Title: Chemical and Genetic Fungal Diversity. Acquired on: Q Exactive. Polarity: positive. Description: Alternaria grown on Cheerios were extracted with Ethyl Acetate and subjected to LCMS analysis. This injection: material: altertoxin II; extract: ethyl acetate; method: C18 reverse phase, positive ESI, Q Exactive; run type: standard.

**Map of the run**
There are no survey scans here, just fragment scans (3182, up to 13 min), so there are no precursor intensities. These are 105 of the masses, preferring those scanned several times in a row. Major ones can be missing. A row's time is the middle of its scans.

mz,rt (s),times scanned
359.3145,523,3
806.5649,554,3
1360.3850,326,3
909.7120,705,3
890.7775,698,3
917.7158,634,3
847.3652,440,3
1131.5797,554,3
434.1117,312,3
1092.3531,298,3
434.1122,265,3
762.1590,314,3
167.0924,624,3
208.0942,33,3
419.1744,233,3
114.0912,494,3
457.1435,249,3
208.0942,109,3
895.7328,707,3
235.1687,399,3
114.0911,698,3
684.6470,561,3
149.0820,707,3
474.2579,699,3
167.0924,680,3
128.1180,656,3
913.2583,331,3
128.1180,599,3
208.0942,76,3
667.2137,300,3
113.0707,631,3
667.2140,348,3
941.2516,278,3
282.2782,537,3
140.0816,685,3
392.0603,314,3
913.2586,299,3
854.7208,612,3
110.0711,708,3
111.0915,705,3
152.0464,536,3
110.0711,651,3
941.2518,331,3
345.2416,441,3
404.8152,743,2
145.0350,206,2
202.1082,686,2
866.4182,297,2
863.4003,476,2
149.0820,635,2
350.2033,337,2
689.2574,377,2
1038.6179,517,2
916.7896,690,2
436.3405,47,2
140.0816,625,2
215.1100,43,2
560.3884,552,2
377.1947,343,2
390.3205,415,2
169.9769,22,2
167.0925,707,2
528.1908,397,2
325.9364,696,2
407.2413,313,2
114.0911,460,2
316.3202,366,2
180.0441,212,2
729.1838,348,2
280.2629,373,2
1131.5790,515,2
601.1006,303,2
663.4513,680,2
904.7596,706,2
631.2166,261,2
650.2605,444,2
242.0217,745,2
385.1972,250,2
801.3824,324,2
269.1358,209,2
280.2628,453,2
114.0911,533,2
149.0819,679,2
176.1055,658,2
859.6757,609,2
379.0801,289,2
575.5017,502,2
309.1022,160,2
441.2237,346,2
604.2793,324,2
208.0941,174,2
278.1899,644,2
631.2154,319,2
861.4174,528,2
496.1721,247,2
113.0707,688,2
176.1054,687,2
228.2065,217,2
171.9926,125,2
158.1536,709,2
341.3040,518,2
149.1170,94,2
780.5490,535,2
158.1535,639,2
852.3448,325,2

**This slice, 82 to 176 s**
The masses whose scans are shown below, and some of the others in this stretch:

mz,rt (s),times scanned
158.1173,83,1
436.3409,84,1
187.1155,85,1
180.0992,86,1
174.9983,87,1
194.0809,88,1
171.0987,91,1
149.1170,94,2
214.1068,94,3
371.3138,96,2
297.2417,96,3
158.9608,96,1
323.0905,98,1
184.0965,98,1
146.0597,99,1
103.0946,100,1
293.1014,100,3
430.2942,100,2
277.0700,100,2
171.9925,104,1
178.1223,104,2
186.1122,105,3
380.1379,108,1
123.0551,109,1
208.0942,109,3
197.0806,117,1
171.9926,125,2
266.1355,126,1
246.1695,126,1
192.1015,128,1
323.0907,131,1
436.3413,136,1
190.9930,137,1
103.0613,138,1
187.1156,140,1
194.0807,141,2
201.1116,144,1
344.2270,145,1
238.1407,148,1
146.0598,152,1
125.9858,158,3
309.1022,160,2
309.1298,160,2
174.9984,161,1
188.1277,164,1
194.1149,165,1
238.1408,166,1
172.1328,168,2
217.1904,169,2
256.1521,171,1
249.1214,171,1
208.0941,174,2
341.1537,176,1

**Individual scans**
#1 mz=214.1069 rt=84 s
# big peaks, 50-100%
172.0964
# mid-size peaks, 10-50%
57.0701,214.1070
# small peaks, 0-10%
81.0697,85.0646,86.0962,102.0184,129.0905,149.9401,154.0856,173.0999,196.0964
Ion formula C10H16NO4+; adduct and structure open.
Assigned peaks:
- 57.0701 C4H9+ (C6H7NO4 lost)
- 85.0646 C5H9O+ (C5H7NO3 lost)
- 86.0962 C5H12N+ (C5H4O4 lost)
- 172.0964 C8H14NO3+ (C2H2O lost)
- 214.1070 C10H16NO4+ precursor

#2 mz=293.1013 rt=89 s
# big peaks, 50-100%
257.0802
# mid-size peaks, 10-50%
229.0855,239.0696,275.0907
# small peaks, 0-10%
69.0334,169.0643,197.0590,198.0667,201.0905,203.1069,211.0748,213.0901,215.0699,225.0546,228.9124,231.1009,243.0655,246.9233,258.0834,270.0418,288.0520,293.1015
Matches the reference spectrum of Altenuene. Formula C15H16O6, ion [M+H]+, structure C12=CC(O)C(O)CC1(C)OC(=O)c1c(O)cc(OC)cc12. (Benzopyrans).
Assigned peaks:
- 69.0334 C4H5O+
- 169.0643 C12H9O+ (C3H8O5 lost)
- 197.0590 C13H9O2+
- 201.0905 C13H13O2+ (C2H4O4 lost)
- 203.1069 C13H15O2+ (C2H2O4 lost)
- 211.0748 C14H11O2+
- 213.0901 C14H13O2+ (CH4O4 lost)
- 215.0699 C13H11O3+ (C2H6O3 lost)
- 225.0546 C14H9O3+
- 229.0855 C14H13O3+ (CH2O2 + H2O lost)
- 231.1009 C14H15O3+ (CH2O3 lost)
- 239.0696 C15H11O3+ (3 H2O lost)
- 257.0802 C15H13O4+ (2 H2O lost)
- 275.0907 C15H15O5+ (H2O lost)
- 293.1015 C15H17O6+ precursor

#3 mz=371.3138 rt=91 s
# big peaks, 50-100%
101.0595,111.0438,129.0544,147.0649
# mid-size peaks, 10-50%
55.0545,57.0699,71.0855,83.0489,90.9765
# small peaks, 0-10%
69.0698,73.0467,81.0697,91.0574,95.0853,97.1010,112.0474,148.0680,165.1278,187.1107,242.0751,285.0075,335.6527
[M+H]+ of Di(2-ethylhexyl) adipate (C22H42O4); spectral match. CCCCC(CC)COC(=O)CCCCC(=O)OCC(CC)CCCC. Compound class: Fatty Acyls.
Assigned peaks:
- 55.0545 C4H7+
- 57.0699 C4H9+
- 71.0855 C5H11+
- 83.0489 C5H7O+
- 101.0595 C5H9O2+
- 111.0438 C6H7O2+
- 129.0544 C6H9O3+
- 147.0649 C6H11O4+

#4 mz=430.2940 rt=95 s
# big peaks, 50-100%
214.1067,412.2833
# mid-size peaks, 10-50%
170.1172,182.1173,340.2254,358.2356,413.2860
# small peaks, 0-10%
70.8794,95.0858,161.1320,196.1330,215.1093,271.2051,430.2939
C26H39NO4, [M+H]+: CCC(C)c1c(O)c(C(=O)C2C3C(C)CC(C)CC3C=CC2C2(C)OC2C)c(O)n1C or an isomer (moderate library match).
Assigned peaks:
- 95.0858 C7H11+
- 161.1320 C12H17+
- 170.1172 C9H16NO2+
- 182.1173 C10H16NO2+
- 196.1330 C11H18NO2+
- 214.1067 C10H16NO4+
- 340.2254 C22H30NO2+ (C4H10O2 lost)
- 358.2356 C22H32NO3+ (C4H8O lost)
- 412.2833 C26H38NO3+ (H2O lost)
- 430.2939 C26H40NO4+ precursor

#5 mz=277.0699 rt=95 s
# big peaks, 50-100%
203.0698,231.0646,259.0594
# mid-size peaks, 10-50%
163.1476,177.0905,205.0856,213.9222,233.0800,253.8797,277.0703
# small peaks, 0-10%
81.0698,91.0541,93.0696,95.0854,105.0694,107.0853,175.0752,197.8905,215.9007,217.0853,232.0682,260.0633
Likely formula C14H12O6 ([M+H]+, ion C14H13O6+).
Assigned peaks:
- 81.0698 C6H9+ (C8H4O6 lost)
- 91.0541 C7H7+ (C7H6O6 lost)
- 93.0696 C7H9+ (C7H4O6 lost)
- 105.0694 C8H9+ (C6H4O6 lost)
- 175.0752 C11H11O2+ (C3H2O4 lost)
- 177.0905 C11H13O2+ (C3O4 lost)
- 203.0698 C12H11O3+ (C2H2O3 lost)
- 205.0856 C12H13O3+ (C2O3 lost)
- 231.0646 C13H11O4+ (CH2O2 lost)
- 233.0800 C13H13O4+ (CO2 lost)
- 259.0594 C14H11O5+ (H2O lost)
- 277.0703 C14H13O6+ precursor

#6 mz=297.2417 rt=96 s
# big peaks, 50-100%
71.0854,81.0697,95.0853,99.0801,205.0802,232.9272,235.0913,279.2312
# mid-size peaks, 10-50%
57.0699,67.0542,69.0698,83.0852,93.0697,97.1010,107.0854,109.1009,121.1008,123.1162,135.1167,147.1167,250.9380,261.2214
Ion formula C18H33O3+; adduct and structure open.
Assigned peaks:
- 57.0699 C4H9+
- 67.0542 C5H7+
- 69.0698 C5H9+
- 71.0854 C5H11+
- 81.0697 C6H9+
- 83.0852 C6H11+
- 93.0697 C7H9+
- 95.0853 C7H11+
- 97.1010 C7H13+
- 99.0801 C6H11O+ (C12H22O2 lost)
- 107.0854 C8H11+ (C10H22O3 lost)
- 109.1009 C8H13+ (C10H20O3 lost)
- 121.1008 C9H13+ (C9H20O3 lost)
- 123.1162 C9H15+ (C9H18O3 lost)
- 135.1167 C10H15+ (C8H18O3 lost)
- 147.1167 C11H15+
- 261.2214 C18H29O+ (2 H2O lost)
- 279.2312 C18H31O2+ (H2O lost)

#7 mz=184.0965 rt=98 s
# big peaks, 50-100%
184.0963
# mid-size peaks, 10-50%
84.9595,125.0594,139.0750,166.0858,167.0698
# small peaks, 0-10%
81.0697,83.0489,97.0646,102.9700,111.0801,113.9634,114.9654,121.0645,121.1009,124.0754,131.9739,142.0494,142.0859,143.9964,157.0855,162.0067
Likely formula C9H13NO3 ([M+H]+, ion C9H14NO3+).
Possible structures for C9H13NO3 [M+H]+ (probability):
- 3-Aipta, CC(=O)C1=C(O)C(C(C)C)NC1=O: 19%
- not listed: 81%
Assigned peaks:
- 81.0697 C6H9+ (C3H5NO3 lost)
- 83.0489 C5H7O+ (C4H7NO2 lost)
- 97.0646 C6H9O+ (C3H5NO2 lost)
- 111.0801 C7H11O+ (C2H3NO2 lost)
- 121.0645 C8H9O+ (CH5NO2 lost)
- 124.0754 C7H10NO+ (C2H4O2 lost)
- 125.0594 C7H9O2+ (C2H5NO lost)
- 139.0750 C8H11O2+ (CH3NO lost)
- 142.0494 C6H8NO3+ (C3H6 lost)
- 142.0859 C7H12NO2+ (C2H2O lost)
- 157.0855 C8H13O3+ (HCN lost)
- 166.0858 C9H12NO2+ (H2O lost)
- 167.0698 C9H11O3+ (NH3 lost)
- 184.0963 C9H14NO3+ precursor

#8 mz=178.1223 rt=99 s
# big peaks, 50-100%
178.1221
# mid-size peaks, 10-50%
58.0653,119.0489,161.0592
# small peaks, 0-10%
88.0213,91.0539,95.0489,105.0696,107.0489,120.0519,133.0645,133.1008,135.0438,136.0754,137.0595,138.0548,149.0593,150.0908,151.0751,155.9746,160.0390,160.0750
Ion formula C11H16NO+; adduct and structure open.
Possible structures for C11H16NO [M]+ (probability):
- (2-formylphenyl)methyl-trimethylazanium, C[N+](C)(C)Cc1ccccc1C=O: 25%
- trimethyl(phenacyl)azanium, C[N+](C)(C)CC(=O)c1ccccc1: 4%
- (3-formylphenyl)methyl-trimethylazanium, C[N+](C)(C)Cc1cccc(C=O)c1: 3%
- not listed: 68%
Assigned peaks:
- 58.0653 C3H8N+ (C8H8O lost)
- 91.0539 C7H7+ (C4H9NO lost)
- 95.0489 C6H7O+ (C5H9N lost)
- 105.0696 C8H9+ (C3H7NO lost)
- 107.0489 C7H7O+ (C4H9N lost)
- 119.0489 C8H7O+ (C3H9N lost)
- 133.0645 C9H9O+ (C2H7N lost)
- 133.1008 C10H13+ (CH3NO lost)
- 136.0754 C8H10NO+ (C3H6 lost)
- 150.0908 C9H12NO+ (C2H4 lost)
- 178.1221 C11H16NO+ precursor

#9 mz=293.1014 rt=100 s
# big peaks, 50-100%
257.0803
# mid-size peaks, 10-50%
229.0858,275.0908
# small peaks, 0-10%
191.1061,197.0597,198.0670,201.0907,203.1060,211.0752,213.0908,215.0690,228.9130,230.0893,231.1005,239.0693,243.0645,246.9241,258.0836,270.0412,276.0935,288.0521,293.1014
[M+H]+ of Altenuene (C15H16O6); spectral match. COc1cc(O)c2c(c1)C1=CC(O)C(O)CC1(C)OC2=O. Belongs to Organoheterocyclic compounds / Benzopyrans.
Assigned peaks:
- 191.1061 C12H15O2+ (C3H2O4 lost)
- 197.0597 C13H9O2+
- 201.0907 C13H13O2+ (C2H4O4 lost)
- 203.1060 C13H15O2+ (C2H2O4 lost)
- 211.0752 C14H11O2+
- 213.0908 C14H13O2+ (CH4O4 lost)
- 215.0690 C13H11O3+ (C2H6O3 lost)
- 229.0858 C14H13O3+ (CH2O2 + H2O lost)
- 231.1005 C14H15O3+ (CH2O3 lost)
- 239.0693 C15H11O3+ (3 H2O lost)
- 257.0803 C15H13O4+ (2 H2O lost)
- 275.0908 C15H15O5+ (H2O lost)
- 293.1014 C15H17O6+ precursor

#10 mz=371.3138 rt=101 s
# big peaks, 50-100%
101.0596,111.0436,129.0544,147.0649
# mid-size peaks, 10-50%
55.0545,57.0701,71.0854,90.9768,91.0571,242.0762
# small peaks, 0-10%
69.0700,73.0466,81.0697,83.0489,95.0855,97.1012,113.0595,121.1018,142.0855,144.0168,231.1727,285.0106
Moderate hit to Di(2-ethylhexyl) adipate, CCCCC(CC)COC(=O)CCCCC(=O)OCC(CC)CCCC; C22H42O4 as [M+H]+. The formula is firmer than the structure. (Lipids and lipid-like molecules / Fatty Acyls).
Assigned peaks:
- 55.0545 C4H7+
- 57.0701 C4H9+
- 71.0854 C5H11+
- 83.0489 C5H7O+
- 101.0596 C5H9O2+
- 111.0436 C6H7O2+
- 129.0544 C6H9O3+
- 147.0649 C6H11O4+

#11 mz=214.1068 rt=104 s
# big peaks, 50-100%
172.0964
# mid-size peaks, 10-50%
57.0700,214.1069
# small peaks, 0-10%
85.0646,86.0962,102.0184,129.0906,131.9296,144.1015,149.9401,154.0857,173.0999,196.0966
Ion formula C10H16NO4+; adduct and structure open.
Assigned peaks:
- 57.0700 C4H9+ (C6H7NO4 lost)
- 85.0646 C5H9O+ (C5H7NO3 lost)
- 86.0962 C5H12N+ (C5H4O4 lost)
- 172.0964 C8H14NO3+ (C2H2O lost)
- 214.1069 C10H16NO4+ precursor

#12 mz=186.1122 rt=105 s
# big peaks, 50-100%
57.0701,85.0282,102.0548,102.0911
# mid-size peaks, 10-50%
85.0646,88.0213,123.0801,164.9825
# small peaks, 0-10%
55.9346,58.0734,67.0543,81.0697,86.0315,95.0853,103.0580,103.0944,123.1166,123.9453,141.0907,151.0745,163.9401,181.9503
Ion formula C9H16NO3+; adduct and structure open.
Assigned peaks:
- 57.0701 C4H9+ (C5H7NO3 lost)
- 81.0697 C6H9+ (C3H7NO3 lost)
- 85.0282 C4H5O2+ (C5H11NO lost)
- 85.0646 C5H9O+ (C4H7NO2 lost)
- 95.0853 C7H11+ (C2H5NO3 lost)
- 102.0548 C4H8NO2+ (C5H8O lost)
- 102.0911 C5H12NO+ (C4H4O2 lost)
- 123.0801 C8H11O+ (CH5NO2 lost)

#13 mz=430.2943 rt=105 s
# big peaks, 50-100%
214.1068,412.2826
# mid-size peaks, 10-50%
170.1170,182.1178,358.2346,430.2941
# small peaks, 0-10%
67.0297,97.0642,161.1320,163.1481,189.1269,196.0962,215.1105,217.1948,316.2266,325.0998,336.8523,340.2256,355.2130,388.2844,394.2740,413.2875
Level 3: C26H39NO4 | [M+H]+ | CCC(C)c1c(O)c(C(=O)C2C3C(C)CC(C)CC3C=CC2C2(C)OC2C)c(O)n1C or isomer.
Assigned peaks:
- 97.0642 C6H9O+
- 161.1320 C12H17+
- 163.1481 C12H19+
- 170.1170 C9H16NO2+
- 182.1178 C10H16NO2+
- 189.1269 C13H17O+
- 196.0962 C10H14NO3+
- 214.1068 C10H16NO4+
- 217.1948 C16H25+
- 316.2266 C20H30NO2+ (C6H10O2 lost)
- 340.2256 C22H30NO2+ (C4H10O2 lost)
- 388.2844 C24H38NO3+ (C2H2O lost)
- 394.2740 C26H36NO2+ (2 H2O lost)
- 412.2826 C26H38NO3+ (H2O lost)
- 430.2941 C26H40NO4+ precursor

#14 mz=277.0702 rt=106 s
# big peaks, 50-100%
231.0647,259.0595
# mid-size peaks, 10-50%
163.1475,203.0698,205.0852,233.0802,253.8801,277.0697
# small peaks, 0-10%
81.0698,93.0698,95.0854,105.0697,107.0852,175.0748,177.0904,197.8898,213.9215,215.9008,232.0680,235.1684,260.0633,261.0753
Likely formula C14H12O6 ([M+H]+, ion C14H13O6+).
Assigned peaks:
- 81.0698 C6H9+ (C8H4O6 lost)
- 93.0698 C7H9+ (C7H4O6 lost)
- 105.0697 C8H9+ (C6H4O6 lost)
- 175.0748 C11H11O2+ (C3H2O4 lost)
- 177.0904 C11H13O2+ (C3O4 lost)
- 203.0698 C12H11O3+ (C2H2O3 lost)
- 205.0852 C12H13O3+ (C2O3 lost)
- 231.0647 C13H11O4+ (CH2O2 lost)
- 233.0802 C13H13O4+ (CO2 lost)
- 259.0595 C14H11O5+ (H2O lost)
- 277.0697 C14H13O6+ precursor

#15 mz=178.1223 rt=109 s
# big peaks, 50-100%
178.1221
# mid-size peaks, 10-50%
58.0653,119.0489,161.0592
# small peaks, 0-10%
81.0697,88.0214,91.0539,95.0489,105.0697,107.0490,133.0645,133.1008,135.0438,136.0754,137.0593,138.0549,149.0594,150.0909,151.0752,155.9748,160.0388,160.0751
Ion formula C11H16NO+; adduct and structure open.
Possible structures for C11H16NO [M]+ (probability):
- (2-formylphenyl)methyl-trimethylazanium, C[N+](C)(C)Cc1ccccc1C=O: 25%
- trimethyl(phenacyl)azanium, C[N+](C)(C)CC(=O)c1ccccc1: 4%
- (3-formylphenyl)methyl-trimethylazanium, C[N+](C)(C)Cc1cccc(C=O)c1: 3%
- not listed: 68%
Assigned peaks:
- 58.0653 C3H8N+ (C8H8O lost)
- 81.0697 C6H9+ (C5H7NO lost)
- 91.0539 C7H7+ (C4H9NO lost)
- 95.0489 C6H7O+ (C5H9N lost)
- 105.0697 C8H9+ (C3H7NO lost)
- 107.0490 C7H7O+ (C4H9N lost)
- 119.0489 C8H7O+ (C3H9N lost)
- 133.0645 C9H9O+ (C2H7N lost)
- 133.1008 C10H13+ (CH3NO lost)
- 136.0754 C8H10NO+ (C3H6 lost)
- 150.0909 C9H12NO+ (C2H4 lost)
- 178.1221 C11H16NO+ precursor

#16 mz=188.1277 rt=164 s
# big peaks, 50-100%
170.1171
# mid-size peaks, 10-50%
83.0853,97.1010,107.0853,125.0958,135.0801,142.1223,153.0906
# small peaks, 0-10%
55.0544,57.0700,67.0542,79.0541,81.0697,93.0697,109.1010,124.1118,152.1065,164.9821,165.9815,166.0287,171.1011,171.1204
[M+H]+ of C9H17NO3; best candidate, uncertain: 9-amino-9-oxononanoic acid, NC(=O)CCCCCCCC(=O)O. Class: Fatty Acyls.
Possible structures for C9H17NO3 [M+H]+ (probability):
- 9-amino-9-oxononanoic acid, NC(=O)CCCCCCCC(=O)O: 52%
- 8-amino-7-oxononanoic acid, CC(N)C(=O)CCCCCC(=O)O: 7%
- 8-amino-2-methyl-8-oxooctanoic acid, CC(CCCCCC(N)=O)C(=O)O: 5%
- not listed: 36%
Assigned peaks:
- 55.0544 C4H7+ (C5H11NO3 lost)
- 67.0542 C5H7+ (C4H11NO3 lost)
- 79.0541 C6H7+
- 83.0853 C6H11+ (C3H7NO3 lost)
- 97.1010 C7H13+ (C2H5NO3 lost)
- 107.0853 C8H11+
- 124.1118 C8H14N+ (CH2O2 + H2O lost)
- 125.0958 C8H13O+ (CH5NO2 lost)
- 135.0801 C9H11O+ (2 H2O + NH3 lost)
- 142.1223 C8H16NO+ (CH2O2 lost)
- 152.1065 C9H14NO+ (2 H2O lost)
- 153.0906 C9H13O2+ (H2O + NH3 lost)
- 170.1171 C9H16NO2+ (H2O lost)

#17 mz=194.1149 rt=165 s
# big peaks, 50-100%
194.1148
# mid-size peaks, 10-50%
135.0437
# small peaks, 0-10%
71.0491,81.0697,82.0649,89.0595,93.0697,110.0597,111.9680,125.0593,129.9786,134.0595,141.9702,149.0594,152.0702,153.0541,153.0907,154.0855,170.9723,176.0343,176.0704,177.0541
Ion formula C9H17NNaO2+; adduct and structure open. Another ion of the same compound would help confirm this.

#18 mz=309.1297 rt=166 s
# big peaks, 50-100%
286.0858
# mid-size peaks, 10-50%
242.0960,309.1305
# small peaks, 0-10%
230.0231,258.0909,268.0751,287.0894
Best ion formula, uncertain: C14H22NaO6+. Another ion of the same compound would help confirm this. Much of the strong signal is not assigned to this ion.

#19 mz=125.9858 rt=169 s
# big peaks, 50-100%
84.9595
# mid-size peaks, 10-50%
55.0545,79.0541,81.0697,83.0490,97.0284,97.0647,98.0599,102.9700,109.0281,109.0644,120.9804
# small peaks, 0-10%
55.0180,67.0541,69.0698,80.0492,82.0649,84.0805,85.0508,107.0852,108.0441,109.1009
Not annotated.

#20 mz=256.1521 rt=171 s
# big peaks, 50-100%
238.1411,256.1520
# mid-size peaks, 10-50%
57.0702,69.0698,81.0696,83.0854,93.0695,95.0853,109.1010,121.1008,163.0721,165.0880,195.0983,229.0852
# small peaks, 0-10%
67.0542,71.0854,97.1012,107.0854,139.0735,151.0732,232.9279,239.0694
Mass differences fit H2O to 238.1411, C3H9NO2 to 165.0880. Small ions: 121.1008 C9H13+, 97.1012 C7H13+, 93.0695 C7H9+, 83.0854 C6H11+, 81.0696 C6H9+, 71.0854 C5H11+, 69.0698 C5H9+, 57.0702 C4H9+.

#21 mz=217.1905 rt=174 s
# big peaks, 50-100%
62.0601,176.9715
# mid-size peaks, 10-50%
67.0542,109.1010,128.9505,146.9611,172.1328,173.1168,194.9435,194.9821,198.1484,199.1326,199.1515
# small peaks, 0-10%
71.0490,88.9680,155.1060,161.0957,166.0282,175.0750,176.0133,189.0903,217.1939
Mass differences fit C2H7N to 172.1328. Small ions: 172.1328 C9H18NO2+, 62.0601 C2H8NO+.

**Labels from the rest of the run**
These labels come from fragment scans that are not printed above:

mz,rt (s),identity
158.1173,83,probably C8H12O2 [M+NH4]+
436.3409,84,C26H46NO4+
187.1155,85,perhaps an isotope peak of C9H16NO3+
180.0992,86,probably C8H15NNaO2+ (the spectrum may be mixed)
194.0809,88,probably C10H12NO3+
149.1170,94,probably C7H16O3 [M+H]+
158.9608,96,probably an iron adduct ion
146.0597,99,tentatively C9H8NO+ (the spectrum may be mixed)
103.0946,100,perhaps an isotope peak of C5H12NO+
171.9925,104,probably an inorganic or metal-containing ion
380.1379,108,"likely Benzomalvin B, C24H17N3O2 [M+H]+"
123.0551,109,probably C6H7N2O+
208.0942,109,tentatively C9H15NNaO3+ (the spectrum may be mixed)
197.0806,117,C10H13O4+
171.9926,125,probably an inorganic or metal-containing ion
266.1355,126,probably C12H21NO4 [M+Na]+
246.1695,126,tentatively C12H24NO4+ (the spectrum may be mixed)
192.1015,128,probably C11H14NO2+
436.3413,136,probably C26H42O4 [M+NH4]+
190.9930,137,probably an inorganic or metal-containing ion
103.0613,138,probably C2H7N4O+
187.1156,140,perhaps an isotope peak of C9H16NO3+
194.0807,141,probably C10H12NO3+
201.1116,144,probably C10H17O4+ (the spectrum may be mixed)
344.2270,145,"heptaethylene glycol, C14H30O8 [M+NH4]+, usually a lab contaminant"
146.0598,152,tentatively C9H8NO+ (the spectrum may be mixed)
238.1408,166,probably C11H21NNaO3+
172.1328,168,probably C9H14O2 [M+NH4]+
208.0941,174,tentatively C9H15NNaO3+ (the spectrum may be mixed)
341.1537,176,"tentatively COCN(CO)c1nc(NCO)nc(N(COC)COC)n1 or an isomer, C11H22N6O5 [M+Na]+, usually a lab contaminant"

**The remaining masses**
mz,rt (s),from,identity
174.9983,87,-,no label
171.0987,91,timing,probably [M+Na]+ of the molecule that gives 149.1170 (C7H16O3)
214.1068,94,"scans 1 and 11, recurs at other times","C10H16NO4+ (perhaps background, or a peak's tail)"
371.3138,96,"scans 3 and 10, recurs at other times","putatively Di(2-ethylhexyl) adipate, C22H42O4 [M+H]+, usually a lab contaminant (perhaps background, or a peak's tail)"
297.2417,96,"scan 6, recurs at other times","C18H33O3+ (perhaps background, or a peak's tail)"
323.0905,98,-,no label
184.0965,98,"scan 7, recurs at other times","probably C9H13NO3 [M+H]+ (perhaps background, or a peak's tail)"
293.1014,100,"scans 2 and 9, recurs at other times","putatively Altenuene, C15H16O6 [M+H]+ (perhaps background, or a peak's tail)"
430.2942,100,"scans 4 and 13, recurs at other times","tentatively CCC(C)c1c(O)c(C(=O)C2C3C(C)CC(C)CC3C=CC2C2(C)OC2C)c(O)n1C or an isomer, C26H39NO4 [M+H]+ (perhaps background, or a peak's tail)"
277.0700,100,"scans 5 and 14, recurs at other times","probably C14H12O6 [M+H]+ (perhaps background, or a peak's tail)"
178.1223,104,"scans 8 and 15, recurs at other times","C11H16NO+ (perhaps background, or a peak's tail)"
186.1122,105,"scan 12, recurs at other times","C9H16NO3+ (perhaps background, or a peak's tail)"
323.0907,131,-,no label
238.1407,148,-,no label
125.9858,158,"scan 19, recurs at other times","no label (perhaps background, or a peak's tail)"
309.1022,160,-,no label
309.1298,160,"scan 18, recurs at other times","tentatively C14H22NaO6+ (the spectrum may be mixed) (perhaps background, or a peak's tail)"
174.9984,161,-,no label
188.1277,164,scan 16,"tentatively 9-amino-9-oxononanoic acid, C9H17NO3 [M+H]+"
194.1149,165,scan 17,probably C9H17NNaO2+
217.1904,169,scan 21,no label
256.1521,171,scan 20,no label
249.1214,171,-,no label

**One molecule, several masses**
- At 94 s, 2 masses probably come from one molecule, C7H16O3: 149.1170 [M+H]+ and 171.0987 [M+Na]+.